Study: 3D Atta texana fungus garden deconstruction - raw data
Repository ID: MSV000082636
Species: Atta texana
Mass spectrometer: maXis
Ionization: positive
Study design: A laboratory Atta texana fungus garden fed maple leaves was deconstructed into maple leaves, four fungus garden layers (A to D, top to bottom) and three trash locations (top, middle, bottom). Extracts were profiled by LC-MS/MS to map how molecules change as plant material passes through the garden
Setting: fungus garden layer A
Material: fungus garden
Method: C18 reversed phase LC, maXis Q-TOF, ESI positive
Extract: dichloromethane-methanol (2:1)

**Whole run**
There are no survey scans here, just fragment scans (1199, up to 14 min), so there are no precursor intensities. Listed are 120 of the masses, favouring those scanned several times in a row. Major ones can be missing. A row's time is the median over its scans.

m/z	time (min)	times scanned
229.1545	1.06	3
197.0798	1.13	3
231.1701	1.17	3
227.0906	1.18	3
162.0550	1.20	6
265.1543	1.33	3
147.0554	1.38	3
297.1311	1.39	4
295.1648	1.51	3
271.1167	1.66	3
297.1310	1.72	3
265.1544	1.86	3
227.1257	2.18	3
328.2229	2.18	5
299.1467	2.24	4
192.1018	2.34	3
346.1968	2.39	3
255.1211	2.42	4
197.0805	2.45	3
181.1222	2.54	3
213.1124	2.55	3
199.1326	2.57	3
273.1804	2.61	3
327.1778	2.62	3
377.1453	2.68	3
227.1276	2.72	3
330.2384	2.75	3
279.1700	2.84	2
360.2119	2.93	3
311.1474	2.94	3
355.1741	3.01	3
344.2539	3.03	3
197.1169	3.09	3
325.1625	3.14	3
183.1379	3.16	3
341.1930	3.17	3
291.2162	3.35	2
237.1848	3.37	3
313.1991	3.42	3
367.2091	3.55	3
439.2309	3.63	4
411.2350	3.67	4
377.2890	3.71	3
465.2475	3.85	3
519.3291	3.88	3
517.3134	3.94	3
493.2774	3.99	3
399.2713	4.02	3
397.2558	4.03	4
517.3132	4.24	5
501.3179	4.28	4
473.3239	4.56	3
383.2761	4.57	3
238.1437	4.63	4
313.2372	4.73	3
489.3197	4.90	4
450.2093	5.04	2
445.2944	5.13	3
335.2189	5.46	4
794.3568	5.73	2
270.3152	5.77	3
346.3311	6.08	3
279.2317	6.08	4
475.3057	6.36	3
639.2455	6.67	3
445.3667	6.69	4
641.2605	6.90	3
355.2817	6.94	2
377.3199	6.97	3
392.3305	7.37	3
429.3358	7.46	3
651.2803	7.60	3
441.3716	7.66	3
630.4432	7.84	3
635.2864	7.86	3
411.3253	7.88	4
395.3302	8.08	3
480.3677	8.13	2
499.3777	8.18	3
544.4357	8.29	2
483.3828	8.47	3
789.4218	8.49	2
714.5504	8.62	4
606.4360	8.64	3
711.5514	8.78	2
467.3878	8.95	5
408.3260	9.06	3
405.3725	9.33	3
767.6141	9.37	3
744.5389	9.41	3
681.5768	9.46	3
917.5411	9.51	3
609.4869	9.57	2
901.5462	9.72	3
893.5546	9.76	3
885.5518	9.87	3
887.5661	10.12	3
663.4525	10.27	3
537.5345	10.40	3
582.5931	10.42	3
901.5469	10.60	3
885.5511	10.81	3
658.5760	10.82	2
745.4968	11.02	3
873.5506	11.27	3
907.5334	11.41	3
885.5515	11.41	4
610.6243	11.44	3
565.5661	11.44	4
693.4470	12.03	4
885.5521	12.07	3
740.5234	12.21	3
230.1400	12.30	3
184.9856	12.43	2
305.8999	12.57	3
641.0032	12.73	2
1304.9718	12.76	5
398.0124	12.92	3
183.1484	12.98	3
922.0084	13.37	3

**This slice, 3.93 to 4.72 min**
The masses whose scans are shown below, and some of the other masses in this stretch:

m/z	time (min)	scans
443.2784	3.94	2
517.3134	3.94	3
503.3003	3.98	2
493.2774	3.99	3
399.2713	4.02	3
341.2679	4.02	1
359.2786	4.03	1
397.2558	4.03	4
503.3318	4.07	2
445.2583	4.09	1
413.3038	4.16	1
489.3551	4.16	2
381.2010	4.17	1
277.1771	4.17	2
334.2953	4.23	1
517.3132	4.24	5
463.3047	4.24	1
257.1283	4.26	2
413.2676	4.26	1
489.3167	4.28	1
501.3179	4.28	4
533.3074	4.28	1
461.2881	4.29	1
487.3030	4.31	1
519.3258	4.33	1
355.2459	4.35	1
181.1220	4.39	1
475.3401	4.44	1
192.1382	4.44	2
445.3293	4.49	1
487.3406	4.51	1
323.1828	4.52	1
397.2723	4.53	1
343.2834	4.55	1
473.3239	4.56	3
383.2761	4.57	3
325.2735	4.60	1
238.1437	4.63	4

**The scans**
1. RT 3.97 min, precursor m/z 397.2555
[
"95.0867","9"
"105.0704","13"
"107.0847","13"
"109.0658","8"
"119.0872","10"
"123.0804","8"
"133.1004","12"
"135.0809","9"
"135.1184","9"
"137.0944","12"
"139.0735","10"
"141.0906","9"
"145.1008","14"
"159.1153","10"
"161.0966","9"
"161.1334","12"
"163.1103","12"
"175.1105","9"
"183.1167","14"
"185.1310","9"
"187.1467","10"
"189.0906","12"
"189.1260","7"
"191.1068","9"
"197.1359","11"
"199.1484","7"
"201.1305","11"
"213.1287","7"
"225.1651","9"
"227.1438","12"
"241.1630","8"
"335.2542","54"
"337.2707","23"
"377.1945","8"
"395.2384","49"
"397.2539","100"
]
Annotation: Small ions: 135.0809 C9H11O+, 123.0804 C8H11O+, 107.0847 C8H11+, 105.0704 C8H9+.

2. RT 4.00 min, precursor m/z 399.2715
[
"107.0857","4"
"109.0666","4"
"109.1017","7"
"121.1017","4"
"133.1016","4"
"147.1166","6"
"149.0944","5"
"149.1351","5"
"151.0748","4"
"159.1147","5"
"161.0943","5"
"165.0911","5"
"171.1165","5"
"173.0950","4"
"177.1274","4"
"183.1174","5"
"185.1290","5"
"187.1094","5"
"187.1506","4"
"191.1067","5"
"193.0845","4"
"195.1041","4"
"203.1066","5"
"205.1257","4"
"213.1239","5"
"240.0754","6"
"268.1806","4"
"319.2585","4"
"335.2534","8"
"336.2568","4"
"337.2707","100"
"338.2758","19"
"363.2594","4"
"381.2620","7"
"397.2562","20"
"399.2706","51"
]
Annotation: Ion formula probably C20H40NaO6+. This scan alone may not settle the call.

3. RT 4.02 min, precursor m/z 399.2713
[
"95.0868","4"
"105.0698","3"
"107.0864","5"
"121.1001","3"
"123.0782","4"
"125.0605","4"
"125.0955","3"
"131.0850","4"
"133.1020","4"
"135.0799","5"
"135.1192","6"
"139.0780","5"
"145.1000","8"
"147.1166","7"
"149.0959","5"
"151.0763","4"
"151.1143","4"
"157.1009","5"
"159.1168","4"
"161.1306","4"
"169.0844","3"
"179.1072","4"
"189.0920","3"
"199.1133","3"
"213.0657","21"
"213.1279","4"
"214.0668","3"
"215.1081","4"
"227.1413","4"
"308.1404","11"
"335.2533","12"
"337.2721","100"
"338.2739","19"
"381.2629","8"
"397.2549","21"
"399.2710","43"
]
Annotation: Ion C20H40NaO6+, likely [M+Na]+ of C20H40O6; structure open.
Chance of each structure for C20H40O6 [M+Na]+: 3,6,8,11-Tetrahydroxy-16,17-dimethyloctadecanoic acid, CC(C)C(C)CCCCC(O)CCC(O)CC(O)CCC(O)CC(=O)O 0.05; not listed 0.95

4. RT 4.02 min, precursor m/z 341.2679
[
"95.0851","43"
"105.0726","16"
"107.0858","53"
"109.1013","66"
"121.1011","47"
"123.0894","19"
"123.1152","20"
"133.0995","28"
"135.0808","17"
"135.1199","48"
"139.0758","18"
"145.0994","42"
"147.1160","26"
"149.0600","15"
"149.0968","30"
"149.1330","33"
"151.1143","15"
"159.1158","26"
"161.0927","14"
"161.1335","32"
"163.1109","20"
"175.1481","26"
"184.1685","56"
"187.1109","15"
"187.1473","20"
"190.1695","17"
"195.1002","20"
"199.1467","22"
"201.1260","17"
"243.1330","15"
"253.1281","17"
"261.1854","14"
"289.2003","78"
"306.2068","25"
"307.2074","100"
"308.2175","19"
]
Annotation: Assigned product ions: 149.1330 C11H17+, 109.1013 C8H13+, 107.0858 C8H11+, 95.0851 C7H11+. Ion formula probably C20H37O4+. Some main peaks are unassigned, so the spectrum may be mixed.

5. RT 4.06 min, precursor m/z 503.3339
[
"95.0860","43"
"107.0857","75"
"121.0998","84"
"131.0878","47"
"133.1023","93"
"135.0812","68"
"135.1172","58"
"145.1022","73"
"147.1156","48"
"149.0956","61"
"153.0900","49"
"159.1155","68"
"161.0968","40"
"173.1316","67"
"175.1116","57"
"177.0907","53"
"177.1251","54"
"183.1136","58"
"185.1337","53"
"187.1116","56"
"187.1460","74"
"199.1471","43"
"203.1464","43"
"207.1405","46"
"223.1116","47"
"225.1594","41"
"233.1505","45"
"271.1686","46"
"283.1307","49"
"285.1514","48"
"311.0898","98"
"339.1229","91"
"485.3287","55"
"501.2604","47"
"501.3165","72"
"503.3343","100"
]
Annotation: Ion formula probably C30H47O6+. This scan alone may not settle the call.

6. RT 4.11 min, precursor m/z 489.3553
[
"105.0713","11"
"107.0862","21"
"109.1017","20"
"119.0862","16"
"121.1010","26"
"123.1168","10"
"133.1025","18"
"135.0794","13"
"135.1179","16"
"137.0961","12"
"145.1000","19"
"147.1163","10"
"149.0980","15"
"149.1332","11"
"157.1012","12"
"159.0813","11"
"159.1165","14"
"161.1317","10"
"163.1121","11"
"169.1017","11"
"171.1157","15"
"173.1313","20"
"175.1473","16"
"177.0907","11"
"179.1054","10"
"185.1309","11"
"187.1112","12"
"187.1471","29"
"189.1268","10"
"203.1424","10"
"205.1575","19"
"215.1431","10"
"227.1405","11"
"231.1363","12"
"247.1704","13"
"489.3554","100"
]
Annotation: Assigned ions: 187.1471 C14H19+, 109.1017 C8H13+, 107.0862 C8H11+. Composition C30H49O5+; not identified further.

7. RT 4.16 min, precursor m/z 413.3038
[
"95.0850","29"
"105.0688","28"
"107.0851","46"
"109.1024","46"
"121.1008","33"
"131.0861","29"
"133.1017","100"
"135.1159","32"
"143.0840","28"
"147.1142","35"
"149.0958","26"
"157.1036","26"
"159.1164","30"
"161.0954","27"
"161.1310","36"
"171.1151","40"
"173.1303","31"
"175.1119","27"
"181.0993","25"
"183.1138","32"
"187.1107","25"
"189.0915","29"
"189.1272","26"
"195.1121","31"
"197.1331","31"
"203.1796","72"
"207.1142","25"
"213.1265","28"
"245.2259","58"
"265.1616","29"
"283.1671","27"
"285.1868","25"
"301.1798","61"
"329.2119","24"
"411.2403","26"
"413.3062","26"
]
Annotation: Fragments: 301.1798 C19H25O3+, 245.2259 C18H29+, 203.1796 C15H23+, 197.1331 C15H17+, 135.1159 C10H15+, 107.0851 C8H11+. Composition C27H41O3+; not identified further. Class: Steroids and steroid derivatives.

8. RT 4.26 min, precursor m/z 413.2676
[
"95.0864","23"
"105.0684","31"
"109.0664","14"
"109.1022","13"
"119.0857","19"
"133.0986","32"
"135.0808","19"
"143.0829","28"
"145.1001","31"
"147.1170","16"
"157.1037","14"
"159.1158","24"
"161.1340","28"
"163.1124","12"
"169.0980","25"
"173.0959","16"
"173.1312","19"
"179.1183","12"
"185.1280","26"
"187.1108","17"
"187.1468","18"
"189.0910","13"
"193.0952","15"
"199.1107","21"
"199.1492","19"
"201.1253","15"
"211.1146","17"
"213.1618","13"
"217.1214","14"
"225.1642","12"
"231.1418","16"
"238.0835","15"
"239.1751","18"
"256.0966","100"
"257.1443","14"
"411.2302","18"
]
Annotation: Peaks explained: 199.1107 C14H15O+, 159.1158 C12H15+, 135.0808 C9H11O+, 95.0864 C7H11+. Ion formula probably C26H37O4+.

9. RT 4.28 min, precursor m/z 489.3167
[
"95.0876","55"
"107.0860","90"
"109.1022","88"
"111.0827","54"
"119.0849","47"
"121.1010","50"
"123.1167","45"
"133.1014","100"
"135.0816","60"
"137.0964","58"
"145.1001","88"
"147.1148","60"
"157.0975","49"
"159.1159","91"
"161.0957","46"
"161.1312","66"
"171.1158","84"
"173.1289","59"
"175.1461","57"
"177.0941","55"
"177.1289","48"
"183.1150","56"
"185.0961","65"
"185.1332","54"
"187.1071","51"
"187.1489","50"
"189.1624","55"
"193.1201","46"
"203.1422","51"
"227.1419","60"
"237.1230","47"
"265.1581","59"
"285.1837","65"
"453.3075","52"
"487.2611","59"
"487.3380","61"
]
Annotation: Ion formula probably C27H46NaO6+. This scan alone may not settle the call.

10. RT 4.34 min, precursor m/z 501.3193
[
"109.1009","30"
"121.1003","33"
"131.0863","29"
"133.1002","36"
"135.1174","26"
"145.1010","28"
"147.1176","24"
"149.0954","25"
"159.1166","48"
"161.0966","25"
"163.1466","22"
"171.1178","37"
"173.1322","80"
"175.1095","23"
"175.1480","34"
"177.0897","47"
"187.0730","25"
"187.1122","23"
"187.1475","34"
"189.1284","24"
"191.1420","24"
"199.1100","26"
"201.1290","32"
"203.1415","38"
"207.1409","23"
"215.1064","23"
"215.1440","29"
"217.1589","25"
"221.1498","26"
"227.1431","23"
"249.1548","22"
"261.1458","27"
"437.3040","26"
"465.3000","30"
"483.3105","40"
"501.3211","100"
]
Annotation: Composition C30H45O6+; not identified further.

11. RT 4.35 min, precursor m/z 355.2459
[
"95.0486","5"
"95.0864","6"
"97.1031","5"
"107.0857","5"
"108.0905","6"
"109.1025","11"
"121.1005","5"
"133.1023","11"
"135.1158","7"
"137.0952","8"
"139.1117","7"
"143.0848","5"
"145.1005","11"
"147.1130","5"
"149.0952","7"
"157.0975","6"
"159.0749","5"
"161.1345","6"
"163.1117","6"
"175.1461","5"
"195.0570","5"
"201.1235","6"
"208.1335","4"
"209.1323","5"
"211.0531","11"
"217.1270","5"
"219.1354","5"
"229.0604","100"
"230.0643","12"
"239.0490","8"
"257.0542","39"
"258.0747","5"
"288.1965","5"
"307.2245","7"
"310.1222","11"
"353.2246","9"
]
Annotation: Ion formula probably C18H36NaO5+. Another ion of the same compound would help confirm this. Some main peaks are unassigned, so the spectrum may be mixed.

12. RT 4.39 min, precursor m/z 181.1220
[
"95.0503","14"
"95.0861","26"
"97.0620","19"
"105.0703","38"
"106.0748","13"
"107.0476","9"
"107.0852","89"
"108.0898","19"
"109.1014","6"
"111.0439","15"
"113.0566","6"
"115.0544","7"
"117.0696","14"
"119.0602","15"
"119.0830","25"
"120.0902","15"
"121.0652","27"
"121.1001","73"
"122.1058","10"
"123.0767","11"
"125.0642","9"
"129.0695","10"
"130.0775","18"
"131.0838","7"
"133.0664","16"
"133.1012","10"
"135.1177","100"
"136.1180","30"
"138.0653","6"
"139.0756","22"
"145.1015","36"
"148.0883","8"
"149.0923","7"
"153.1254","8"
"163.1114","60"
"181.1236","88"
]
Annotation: Likely Dihydroactinidiolide, CC1(C)CCCC2(C)OC(=O)C=C12 (C11H16O2, [M+H]+).
Chance of each structure for C11H16O2 [M+H]+: Dihydroactinidiolide, CC1(C)CCCC2(C)OC(=O)C=C12 0.72; 3,6,6-trimethyl-4,5,7,7a-tetrahydro-1-benzofuran-2-one, CC1=C2CCC(C)(C)CC2OC1=O 0.06; 3,4-dimethyl-1-oxaspiro[4.5]dec-3-en-2-one, CC1=C(C)C2(CCCCC2)OC1=O 0.05; not listed 0.17

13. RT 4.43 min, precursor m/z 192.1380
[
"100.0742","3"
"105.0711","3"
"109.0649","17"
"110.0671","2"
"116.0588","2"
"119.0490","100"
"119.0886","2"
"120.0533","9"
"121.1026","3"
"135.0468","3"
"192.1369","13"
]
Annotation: Composition C12H18NO+; not identified further. Class: Benzene and substituted derivatives. This scan alone may not settle the call.

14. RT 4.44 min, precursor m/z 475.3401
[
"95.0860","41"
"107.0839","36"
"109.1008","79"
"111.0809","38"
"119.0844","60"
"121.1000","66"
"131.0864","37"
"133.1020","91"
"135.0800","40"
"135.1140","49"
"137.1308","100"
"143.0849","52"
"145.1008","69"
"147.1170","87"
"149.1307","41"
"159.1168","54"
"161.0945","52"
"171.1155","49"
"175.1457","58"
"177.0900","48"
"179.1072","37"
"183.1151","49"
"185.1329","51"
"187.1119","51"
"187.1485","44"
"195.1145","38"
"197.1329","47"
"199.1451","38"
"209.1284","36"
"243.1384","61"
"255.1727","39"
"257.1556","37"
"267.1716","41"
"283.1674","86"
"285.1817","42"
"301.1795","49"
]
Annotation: Ion formula probably C29H47O5+.

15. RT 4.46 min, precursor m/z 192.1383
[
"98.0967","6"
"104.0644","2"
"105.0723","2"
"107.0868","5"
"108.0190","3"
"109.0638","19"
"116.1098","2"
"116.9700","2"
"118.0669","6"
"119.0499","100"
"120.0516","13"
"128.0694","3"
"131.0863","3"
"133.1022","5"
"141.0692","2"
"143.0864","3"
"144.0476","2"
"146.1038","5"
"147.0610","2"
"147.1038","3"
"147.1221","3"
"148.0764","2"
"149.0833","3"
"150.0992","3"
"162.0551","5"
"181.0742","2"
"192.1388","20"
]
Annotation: Composition C12H18NO+; not identified further. Class: Benzene and substituted derivatives.

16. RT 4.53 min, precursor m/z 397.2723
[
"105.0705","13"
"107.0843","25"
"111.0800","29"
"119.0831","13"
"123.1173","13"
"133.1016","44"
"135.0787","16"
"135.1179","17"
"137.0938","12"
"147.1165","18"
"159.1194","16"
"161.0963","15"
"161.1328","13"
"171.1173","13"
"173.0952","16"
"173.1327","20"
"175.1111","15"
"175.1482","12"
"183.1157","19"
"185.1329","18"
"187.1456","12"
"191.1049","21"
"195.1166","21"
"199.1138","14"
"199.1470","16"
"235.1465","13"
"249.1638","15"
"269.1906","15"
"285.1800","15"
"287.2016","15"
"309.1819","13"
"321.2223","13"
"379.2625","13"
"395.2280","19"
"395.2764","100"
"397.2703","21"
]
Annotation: Ion formula probably C26H37O3+.

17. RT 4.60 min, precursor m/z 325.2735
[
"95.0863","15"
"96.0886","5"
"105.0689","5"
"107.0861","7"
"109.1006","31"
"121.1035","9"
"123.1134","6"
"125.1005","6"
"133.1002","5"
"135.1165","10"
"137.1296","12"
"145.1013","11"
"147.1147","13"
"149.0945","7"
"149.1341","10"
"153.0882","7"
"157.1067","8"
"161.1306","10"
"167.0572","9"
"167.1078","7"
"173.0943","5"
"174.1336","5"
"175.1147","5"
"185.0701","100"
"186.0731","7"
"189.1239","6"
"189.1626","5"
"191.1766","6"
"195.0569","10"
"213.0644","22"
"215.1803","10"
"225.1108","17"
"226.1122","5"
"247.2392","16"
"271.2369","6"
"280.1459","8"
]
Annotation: Ion formula probably C20H37O3+. Some main peaks are unassigned, so the spectrum may be mixed.

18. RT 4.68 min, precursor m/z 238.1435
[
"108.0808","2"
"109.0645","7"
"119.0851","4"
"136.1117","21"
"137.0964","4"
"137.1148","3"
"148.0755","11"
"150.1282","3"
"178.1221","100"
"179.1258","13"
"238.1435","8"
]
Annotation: Fragments: 178.1221 C11H16NO+, 148.0755 C9H10NO+, 136.1117 C9H14N+, 109.0645 C7H9O+. Ion C13H20NO3+, likely [M+H]+ of C13H19NO3; structure open.

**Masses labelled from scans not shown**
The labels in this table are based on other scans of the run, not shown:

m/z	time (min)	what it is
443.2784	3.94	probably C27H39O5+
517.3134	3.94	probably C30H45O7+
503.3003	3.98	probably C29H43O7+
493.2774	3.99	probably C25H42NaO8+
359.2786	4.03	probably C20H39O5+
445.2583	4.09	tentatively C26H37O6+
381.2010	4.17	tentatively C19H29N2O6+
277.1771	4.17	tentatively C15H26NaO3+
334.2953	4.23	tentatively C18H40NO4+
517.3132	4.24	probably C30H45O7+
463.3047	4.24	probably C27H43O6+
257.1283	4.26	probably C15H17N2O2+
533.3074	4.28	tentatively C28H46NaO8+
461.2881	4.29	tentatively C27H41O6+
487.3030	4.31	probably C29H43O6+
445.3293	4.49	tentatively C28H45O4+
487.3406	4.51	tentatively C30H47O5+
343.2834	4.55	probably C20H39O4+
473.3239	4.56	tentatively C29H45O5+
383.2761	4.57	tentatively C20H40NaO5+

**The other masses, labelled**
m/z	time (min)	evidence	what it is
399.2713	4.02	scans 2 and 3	probably C20H40O6 [M+Na]+
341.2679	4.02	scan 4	tentatively C20H37O4+ (the spectrum may be mixed)
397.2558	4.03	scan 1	no label
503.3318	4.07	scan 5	tentatively C30H47O6+
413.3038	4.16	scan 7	C27H41O3+
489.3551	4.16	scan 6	C30H49O5+
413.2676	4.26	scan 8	tentatively C26H37O4+
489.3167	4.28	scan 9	tentatively C27H46NaO6+
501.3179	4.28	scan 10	C30H45O6+
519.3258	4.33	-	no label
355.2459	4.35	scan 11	tentatively C18H36NaO5+ (the spectrum may be mixed)
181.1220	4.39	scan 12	likely Dihydroactinidiolide, C11H16O2 [M+H]+
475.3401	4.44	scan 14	tentatively C29H47O5+
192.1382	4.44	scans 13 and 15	probably C12H18NO+
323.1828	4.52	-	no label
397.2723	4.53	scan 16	tentatively C26H37O3+
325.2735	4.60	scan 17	tentatively C20H37O3+ (the spectrum may be mixed)
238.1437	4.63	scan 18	probably C13H19NO3 [M+H]+